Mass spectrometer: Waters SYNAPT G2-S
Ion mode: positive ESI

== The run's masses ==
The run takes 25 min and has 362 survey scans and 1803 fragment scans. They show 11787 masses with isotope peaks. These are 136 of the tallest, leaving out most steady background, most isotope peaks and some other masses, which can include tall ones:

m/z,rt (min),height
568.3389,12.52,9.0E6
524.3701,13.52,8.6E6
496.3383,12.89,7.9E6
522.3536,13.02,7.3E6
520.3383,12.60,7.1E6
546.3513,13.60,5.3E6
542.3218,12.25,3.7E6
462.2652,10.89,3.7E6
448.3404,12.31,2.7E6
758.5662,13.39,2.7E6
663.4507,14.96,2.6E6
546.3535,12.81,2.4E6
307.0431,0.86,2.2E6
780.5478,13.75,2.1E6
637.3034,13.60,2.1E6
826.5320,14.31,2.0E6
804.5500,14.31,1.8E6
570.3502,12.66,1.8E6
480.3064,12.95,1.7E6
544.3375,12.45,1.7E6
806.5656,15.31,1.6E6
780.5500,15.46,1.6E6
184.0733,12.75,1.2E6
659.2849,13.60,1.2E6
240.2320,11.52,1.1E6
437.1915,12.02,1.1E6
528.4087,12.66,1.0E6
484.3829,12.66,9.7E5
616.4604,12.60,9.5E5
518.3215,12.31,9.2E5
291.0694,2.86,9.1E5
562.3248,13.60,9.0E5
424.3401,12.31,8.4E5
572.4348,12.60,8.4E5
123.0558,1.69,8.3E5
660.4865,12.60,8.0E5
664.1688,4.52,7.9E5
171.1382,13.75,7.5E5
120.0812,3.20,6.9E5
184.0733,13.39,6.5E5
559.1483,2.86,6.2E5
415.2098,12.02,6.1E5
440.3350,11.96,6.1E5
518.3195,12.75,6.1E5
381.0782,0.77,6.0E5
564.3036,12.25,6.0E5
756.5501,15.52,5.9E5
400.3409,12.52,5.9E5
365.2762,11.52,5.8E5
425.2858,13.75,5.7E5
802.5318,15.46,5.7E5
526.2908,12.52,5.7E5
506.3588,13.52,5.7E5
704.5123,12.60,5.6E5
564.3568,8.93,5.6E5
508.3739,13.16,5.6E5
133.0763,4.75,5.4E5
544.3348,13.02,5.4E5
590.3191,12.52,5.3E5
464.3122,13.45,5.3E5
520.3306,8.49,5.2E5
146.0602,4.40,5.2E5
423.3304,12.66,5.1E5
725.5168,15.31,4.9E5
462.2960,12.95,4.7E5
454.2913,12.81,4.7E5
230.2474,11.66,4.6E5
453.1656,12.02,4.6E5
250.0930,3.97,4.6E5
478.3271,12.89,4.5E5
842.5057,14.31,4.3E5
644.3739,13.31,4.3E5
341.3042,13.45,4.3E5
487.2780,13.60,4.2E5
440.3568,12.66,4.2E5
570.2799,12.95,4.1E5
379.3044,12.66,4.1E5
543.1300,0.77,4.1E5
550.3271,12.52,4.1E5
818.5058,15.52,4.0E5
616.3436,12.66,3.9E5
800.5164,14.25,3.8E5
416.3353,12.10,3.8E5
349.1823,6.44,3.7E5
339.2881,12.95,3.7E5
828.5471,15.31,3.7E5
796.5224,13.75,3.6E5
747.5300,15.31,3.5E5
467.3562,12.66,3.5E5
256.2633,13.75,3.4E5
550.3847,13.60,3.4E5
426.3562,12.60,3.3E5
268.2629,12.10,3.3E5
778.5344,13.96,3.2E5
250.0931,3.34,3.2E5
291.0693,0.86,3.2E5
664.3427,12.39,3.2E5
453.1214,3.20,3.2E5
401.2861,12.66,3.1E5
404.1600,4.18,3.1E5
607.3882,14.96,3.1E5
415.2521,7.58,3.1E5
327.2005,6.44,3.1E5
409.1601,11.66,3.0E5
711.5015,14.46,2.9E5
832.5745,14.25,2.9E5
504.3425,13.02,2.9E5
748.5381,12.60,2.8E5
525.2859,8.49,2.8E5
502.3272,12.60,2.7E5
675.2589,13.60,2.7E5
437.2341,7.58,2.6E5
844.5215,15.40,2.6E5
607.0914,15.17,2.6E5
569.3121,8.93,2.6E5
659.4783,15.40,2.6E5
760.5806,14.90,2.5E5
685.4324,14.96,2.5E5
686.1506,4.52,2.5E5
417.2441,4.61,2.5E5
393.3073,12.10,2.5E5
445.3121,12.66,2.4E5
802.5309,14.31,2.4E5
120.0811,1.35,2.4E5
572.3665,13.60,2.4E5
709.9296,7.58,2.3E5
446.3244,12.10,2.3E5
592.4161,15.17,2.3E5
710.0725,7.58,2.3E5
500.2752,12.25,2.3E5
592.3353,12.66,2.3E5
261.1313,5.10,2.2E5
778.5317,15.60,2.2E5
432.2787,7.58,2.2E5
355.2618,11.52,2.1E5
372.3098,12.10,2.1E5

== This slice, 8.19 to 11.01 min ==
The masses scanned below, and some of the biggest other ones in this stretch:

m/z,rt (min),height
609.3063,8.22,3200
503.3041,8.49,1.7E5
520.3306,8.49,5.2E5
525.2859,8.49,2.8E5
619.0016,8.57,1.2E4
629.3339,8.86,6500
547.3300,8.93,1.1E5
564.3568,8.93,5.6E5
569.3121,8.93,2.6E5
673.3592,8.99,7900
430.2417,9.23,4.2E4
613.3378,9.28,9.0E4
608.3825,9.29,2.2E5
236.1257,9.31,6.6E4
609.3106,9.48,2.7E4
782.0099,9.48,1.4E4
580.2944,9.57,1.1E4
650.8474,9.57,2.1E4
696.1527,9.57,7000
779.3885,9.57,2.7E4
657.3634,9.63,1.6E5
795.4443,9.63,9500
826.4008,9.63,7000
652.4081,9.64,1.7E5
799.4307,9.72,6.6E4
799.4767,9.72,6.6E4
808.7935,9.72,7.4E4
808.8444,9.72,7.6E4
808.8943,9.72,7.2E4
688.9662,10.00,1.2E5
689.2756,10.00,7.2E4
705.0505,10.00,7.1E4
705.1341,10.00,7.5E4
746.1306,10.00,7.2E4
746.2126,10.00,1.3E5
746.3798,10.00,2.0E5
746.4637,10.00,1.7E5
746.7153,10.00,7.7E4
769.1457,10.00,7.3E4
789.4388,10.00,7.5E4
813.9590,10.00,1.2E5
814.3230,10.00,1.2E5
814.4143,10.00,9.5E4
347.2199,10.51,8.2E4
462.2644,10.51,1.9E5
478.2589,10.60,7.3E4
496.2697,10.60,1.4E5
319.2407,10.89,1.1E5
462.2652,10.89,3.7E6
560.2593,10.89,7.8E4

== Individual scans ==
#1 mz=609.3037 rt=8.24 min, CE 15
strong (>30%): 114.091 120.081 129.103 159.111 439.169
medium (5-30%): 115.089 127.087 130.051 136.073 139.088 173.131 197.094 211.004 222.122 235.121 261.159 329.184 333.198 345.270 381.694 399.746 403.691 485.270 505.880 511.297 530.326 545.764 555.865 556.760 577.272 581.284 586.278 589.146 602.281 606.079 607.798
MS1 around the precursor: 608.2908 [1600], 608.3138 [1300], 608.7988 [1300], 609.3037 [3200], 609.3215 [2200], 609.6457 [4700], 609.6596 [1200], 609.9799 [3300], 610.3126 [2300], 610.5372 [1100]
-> Fragments with one fitting formula: 120.081 C8H10N+. Possible markers: 120.081 (phenylalanine immonium). No formula scored well. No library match. The spectrum may be mixed.

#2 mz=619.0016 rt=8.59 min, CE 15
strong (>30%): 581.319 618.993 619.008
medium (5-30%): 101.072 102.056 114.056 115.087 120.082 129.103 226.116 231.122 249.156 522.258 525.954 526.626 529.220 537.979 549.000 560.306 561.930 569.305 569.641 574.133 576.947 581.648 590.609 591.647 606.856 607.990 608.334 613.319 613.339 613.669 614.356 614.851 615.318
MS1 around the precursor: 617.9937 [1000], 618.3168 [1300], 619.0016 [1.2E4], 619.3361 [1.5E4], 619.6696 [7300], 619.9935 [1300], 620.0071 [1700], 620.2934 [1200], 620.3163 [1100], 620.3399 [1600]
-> Fragments with one fitting formula: 120.082 C8H10N+, 115.087 C5H11N2O+, 114.056 C5H8NO2+, 102.056 C4H8NO2+, 101.072 C4H9N2O+. Possible markers: 120.082 (phenylalanine immonium). No formula scored well. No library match. The spectrum may be mixed.

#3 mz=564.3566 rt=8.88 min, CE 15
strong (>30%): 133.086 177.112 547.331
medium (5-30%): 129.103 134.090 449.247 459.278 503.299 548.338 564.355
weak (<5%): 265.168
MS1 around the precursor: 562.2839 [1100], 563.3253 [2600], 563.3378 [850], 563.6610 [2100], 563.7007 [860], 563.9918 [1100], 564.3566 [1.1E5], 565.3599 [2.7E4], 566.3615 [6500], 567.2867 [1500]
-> [M+NH4]+ of C24H50O13, probably dodecaethylene glycol, OCCOCCOCCOCCOCCOCCOCCOCCOCCOCCOCCOCCO. Class: Organooxygen compounds.
Peak formulas, by exact mass: 564.355 C24H54NO13+ precursor; 547.331 C24H51O13+ (loss of NH3); 459.278 C20H43O11+ (piece *OCCOCCOCCOCCOCCOCCOCCOCCOCCOCCO); 177.112 C8H17O4+ (piece *CCOCCOCCOCCO); 133.086 C6H13O3+ (piece *CCOCCOCCO)
Ranked candidates for C24H50O13 [M+NH4]+: dodecaethylene glycol, OCCOCCOCCOCCOCCOCCOCCOCCOCCOCCOCCOCCO, p=0.80; something else, p=0.20

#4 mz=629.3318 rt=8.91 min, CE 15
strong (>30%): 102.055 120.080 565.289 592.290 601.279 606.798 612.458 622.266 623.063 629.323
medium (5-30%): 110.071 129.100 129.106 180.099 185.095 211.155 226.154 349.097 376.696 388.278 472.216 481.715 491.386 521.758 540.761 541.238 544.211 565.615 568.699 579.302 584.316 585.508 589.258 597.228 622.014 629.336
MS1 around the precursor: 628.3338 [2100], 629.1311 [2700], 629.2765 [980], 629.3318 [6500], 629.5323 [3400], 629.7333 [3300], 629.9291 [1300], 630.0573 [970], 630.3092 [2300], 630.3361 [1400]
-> Fragments with one fitting formula: 102.055 C4H8NO2+. No formula scored well. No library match. The spectrum may be mixed.

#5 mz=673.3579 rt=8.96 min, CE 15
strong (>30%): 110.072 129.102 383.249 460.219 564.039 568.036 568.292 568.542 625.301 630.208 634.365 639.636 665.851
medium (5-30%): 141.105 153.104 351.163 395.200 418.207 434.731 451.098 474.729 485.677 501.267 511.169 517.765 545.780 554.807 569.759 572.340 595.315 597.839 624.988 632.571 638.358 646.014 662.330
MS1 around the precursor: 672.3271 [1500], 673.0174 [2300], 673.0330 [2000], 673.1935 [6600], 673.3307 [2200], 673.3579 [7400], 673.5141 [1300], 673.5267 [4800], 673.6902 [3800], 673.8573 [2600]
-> Fragments with one fitting formula: 153.104 C8H13N2O+. No formula scored well. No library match. The spectrum may be mixed.

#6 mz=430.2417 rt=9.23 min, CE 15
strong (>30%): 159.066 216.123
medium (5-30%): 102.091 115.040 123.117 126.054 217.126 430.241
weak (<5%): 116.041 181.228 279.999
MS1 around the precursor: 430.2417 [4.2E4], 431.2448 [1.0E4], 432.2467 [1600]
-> [M+H]+ of C21H35NO8; a weak lead is COC(=O)CCC(=O)OCCN1C(C)(C)CC(OC(=O)CCC(=O)OC)CC1(C)C or something close to it.
Peak formulas, by exact mass: 430.241 C21H36NO8+ precursor; 216.123 C10H18NO4+; 159.066 C7H11O4+; 126.054 C6H8NO2+; 123.117 C9H15+; 115.040 C5H7O3+; 102.091 C5H12NO+
Ranked candidates for C21H35NO8 [M+H]+: COC(=O)CCC(=O)OCCN1C(C)(C)CC(OC(=O)CCC(=O)OC)CC1(C)C, p=0.42; something else, p=0.58

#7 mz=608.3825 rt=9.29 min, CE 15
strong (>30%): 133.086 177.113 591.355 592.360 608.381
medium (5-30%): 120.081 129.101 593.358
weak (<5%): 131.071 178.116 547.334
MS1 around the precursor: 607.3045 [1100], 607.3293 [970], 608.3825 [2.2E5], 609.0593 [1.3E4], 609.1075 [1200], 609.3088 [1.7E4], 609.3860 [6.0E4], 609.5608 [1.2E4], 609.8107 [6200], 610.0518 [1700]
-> Ion formula C26H58NO14+; adduct and structure open. Class: Organooxygen compounds.
Peak formulas, by exact mass: 608.381 C26H58NO14+ precursor; 591.355 C26H55O14+ (loss of NH3); 547.334 C24H51O13+ (loss of C2H7NO); 177.113 C8H17O4+; 133.086 C6H13O3+; 131.071 C6H11O3+

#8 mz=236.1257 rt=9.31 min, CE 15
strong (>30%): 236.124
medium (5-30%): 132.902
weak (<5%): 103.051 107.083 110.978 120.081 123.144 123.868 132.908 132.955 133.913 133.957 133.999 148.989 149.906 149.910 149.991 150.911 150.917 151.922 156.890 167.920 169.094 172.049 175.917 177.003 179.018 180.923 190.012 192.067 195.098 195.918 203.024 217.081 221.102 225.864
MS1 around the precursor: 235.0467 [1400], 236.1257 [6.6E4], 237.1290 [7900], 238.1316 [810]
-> Neutral losses: C5H7NO3 to 107.083. No formula scored well. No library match.

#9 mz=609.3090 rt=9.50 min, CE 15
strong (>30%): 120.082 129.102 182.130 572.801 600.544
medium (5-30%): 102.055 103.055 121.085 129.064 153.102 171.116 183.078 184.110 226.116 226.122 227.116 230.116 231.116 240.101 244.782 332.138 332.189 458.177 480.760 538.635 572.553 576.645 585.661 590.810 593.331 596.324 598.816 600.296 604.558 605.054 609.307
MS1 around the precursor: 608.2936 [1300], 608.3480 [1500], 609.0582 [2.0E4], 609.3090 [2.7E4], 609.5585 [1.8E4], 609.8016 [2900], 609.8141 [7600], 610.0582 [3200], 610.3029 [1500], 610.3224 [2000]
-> Fragments with one fitting formula: 120.082 C8H10N+, 103.055 C8H7+, 102.055 C4H8NO2+. Possible markers: 120.082 (phenylalanine immonium). No formula scored well. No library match. The spectrum may be mixed.

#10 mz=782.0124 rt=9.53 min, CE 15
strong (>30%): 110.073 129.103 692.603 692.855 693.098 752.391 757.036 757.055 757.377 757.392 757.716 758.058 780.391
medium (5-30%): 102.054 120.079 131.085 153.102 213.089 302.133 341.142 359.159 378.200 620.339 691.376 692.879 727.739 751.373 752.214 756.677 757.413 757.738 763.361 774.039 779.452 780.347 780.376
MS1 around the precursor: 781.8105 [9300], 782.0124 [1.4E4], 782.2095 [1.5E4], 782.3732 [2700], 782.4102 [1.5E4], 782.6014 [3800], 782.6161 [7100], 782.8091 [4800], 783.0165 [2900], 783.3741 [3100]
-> Fragments with one fitting formula: 129.103 C6H13N2O+, 102.054 C4H8NO2+. No formula scored well. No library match. The spectrum may be mixed.

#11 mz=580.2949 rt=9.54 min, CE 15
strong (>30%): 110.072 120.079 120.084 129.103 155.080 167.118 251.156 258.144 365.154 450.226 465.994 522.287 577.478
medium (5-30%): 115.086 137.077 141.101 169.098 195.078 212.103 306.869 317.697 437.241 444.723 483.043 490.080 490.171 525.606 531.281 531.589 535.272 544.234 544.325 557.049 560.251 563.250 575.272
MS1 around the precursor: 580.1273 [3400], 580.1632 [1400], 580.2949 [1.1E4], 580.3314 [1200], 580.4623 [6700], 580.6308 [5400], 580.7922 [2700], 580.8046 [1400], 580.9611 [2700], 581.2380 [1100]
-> Fragments with one fitting formula: 115.086 C5H11N2O+. No formula scored well. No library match. The spectrum may be mixed.

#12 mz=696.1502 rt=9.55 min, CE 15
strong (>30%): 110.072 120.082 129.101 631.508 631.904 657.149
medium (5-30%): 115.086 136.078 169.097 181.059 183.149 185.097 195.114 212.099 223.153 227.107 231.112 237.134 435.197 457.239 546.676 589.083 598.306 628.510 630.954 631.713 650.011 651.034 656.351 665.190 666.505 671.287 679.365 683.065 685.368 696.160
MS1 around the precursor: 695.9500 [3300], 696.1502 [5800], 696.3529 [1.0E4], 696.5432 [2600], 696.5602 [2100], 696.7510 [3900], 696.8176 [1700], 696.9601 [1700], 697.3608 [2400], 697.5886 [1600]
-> Fragments with one fitting formula: 120.082 C8H10N+, 115.086 C5H11N2O+. Possible markers: 120.082 (phenylalanine immonium). No formula scored well. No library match. The spectrum may be mixed.

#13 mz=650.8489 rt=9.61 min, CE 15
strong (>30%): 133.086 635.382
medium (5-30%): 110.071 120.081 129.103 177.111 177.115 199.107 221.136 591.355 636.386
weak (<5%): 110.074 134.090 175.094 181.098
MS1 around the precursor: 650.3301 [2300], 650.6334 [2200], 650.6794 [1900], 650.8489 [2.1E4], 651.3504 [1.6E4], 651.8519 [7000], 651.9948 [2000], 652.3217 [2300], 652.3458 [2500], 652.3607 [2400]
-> Fragments with one fitting formula: 129.103 C6H13N2O+, 120.081 C8H10N+. No formula scored well. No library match. The spectrum may be mixed.

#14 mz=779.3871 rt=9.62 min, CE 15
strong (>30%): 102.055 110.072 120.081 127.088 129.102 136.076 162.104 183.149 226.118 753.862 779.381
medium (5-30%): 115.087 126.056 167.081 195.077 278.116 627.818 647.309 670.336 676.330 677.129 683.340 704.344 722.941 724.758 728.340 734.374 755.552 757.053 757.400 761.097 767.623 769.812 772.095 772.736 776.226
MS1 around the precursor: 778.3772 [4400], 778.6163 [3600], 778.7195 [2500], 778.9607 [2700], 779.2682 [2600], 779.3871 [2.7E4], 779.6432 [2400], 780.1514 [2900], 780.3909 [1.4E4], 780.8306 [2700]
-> Fragments with one fitting formula: 127.088 C6H11N2O+, 120.081 C8H10N+, 115.087 C5H11N2O+, 102.055 C4H8NO2+. Possible markers: 120.081 (phenylalanine immonium). No formula scored well. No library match. The spectrum may be mixed.

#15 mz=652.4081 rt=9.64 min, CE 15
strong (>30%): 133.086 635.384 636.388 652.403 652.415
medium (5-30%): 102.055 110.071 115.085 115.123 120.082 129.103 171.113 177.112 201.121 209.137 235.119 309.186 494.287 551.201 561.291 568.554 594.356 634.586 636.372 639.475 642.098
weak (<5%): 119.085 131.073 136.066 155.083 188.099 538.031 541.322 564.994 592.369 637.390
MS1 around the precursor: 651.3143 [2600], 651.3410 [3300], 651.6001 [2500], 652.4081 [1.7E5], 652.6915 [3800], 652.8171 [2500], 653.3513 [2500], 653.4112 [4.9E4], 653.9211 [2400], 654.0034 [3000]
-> [M+NH4]+ of C28H58O15; probably HO-PEG14-OH, OCCOCCOCCOCCOCCOCCOCCOCCOCCOCCOCCOCCOCCOCCO or a near isomer.
Peak formulas, by exact mass: 652.415 C28H62NO15+ precursor; 635.384 C28H59O15+ (loss of NH3); 541.322 C25H49O12+; 309.186 C21H25O2+; 235.119 C10H19O6+; 209.137 C9H21O5+; 177.112 C8H17O4+; 133.086 C6H13O3+; 119.085 C9H11+
Ranked candidates for C28H58O15 [M+NH4]+: HO-PEG14-OH, OCCOCCOCCOCCOCCOCCOCCOCCOCCOCCOCCOCCOCCOCCO, p=0.47; something else, p=0.53

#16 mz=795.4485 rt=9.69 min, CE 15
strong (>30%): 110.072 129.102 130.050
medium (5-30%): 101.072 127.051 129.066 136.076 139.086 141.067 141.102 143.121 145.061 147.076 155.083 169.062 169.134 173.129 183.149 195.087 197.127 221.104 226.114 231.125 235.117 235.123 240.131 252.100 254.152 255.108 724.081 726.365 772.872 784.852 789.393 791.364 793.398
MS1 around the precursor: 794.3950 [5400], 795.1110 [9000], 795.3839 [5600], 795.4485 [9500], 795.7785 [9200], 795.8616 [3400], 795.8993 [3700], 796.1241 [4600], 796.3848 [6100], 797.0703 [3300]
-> Fragments with one fitting formula: 147.076 C5H11N2O3+, 130.050 C5H8NO3+, 101.072 C4H9N2O+. No formula scored well. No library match. The spectrum may be mixed.

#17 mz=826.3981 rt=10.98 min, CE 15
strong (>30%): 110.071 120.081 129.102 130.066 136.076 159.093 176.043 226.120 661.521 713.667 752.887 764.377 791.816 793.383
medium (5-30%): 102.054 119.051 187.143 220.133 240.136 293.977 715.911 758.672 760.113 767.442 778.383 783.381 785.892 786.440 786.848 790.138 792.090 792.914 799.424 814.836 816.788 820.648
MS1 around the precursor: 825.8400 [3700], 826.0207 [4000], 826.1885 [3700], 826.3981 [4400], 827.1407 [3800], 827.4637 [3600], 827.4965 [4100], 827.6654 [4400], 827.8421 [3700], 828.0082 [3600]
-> Fragments with one fitting formula: 130.066 C9H8N+, 120.081 C8H10N+, 102.054 C4H8NO2+. Possible markers: 130.066 (indole methylene), 120.081 (phenylalanine immonium). No formula scored well. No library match. The spectrum may be mixed.

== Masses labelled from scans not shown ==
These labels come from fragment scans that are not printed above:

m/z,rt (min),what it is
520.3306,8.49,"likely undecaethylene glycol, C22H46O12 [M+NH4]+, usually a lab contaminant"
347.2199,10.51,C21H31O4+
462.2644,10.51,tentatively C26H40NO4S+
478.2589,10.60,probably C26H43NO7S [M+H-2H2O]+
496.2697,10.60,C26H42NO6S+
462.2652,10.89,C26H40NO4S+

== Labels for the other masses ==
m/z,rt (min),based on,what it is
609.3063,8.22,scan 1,unassigned
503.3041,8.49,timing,"probably [M+H]+ of the molecule that gives 520.3306 (likely undecaethylene glycol), usually a lab contaminant"
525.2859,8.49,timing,"probably [M+Na]+ of the molecule that gives 520.3306 (likely undecaethylene glycol), usually a lab contaminant"
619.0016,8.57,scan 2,unassigned
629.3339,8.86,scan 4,unassigned
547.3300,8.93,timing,"probably [M+H]+ of the molecule that gives 564.3568 (likely dodecaethylene glycol), usually a lab contaminant"
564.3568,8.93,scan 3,"likely dodecaethylene glycol, C24H50O13 [M+NH4]+, usually a lab contaminant"
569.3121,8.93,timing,"probably [M+Na]+ of the molecule that gives 564.3568 (likely dodecaethylene glycol), usually a lab contaminant"
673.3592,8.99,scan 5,unassigned
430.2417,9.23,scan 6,"tentatively COC(=O)CCC(=O)OCCN1C(C)(C)CC(OC(=O)CCC(=O)OC)CC1(C)C or an isomer, C21H35NO8 [M+H]+, usually a lab contaminant"
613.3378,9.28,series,"probably a PEG-type polymer or detergent, one of a series 44.026 Da apart in neutral mass"
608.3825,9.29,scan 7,C26H58NO14+
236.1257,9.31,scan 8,unassigned
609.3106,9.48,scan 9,unassigned
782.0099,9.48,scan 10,unassigned
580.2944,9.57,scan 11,unassigned
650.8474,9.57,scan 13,unassigned
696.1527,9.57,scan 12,unassigned
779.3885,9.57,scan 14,unassigned
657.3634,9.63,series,"probably a PEG-type polymer or detergent, one of a series 44.026 Da apart in neutral mass"
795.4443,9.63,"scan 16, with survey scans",probably an isotope peak of 793.4413
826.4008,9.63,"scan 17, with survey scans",probably an isotope peak of 825.8997
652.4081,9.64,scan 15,"likely HO-PEG14-OH or an isomer, C28H58O15 [M+NH4]+, usually a lab contaminant"
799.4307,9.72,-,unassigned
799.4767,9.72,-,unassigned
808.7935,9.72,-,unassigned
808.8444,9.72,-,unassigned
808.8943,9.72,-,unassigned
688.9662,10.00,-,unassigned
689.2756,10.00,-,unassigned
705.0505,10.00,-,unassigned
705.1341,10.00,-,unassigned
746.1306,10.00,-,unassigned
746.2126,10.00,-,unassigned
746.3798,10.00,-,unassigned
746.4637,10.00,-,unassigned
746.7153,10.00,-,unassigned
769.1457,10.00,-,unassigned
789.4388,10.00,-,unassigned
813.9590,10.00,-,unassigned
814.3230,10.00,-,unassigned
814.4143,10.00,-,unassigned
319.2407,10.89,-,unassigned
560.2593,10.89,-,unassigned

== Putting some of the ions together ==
- At 8.49 min, 3 masses probably come from one molecule, likely undecaethylene glycol (C22H46O12), usually a lab contaminant: 520.3306 [M+NH4]+, 503.3041 [M+H]+ and 525.2859 [M+Na]+.
- At 8.93 min, 3 masses probably come from one molecule, likely dodecaethylene glycol (C24H50O13), usually a lab contaminant: 564.3568 [M+NH4]+, 547.3300 [M+H]+ and 569.3121 [M+Na]+.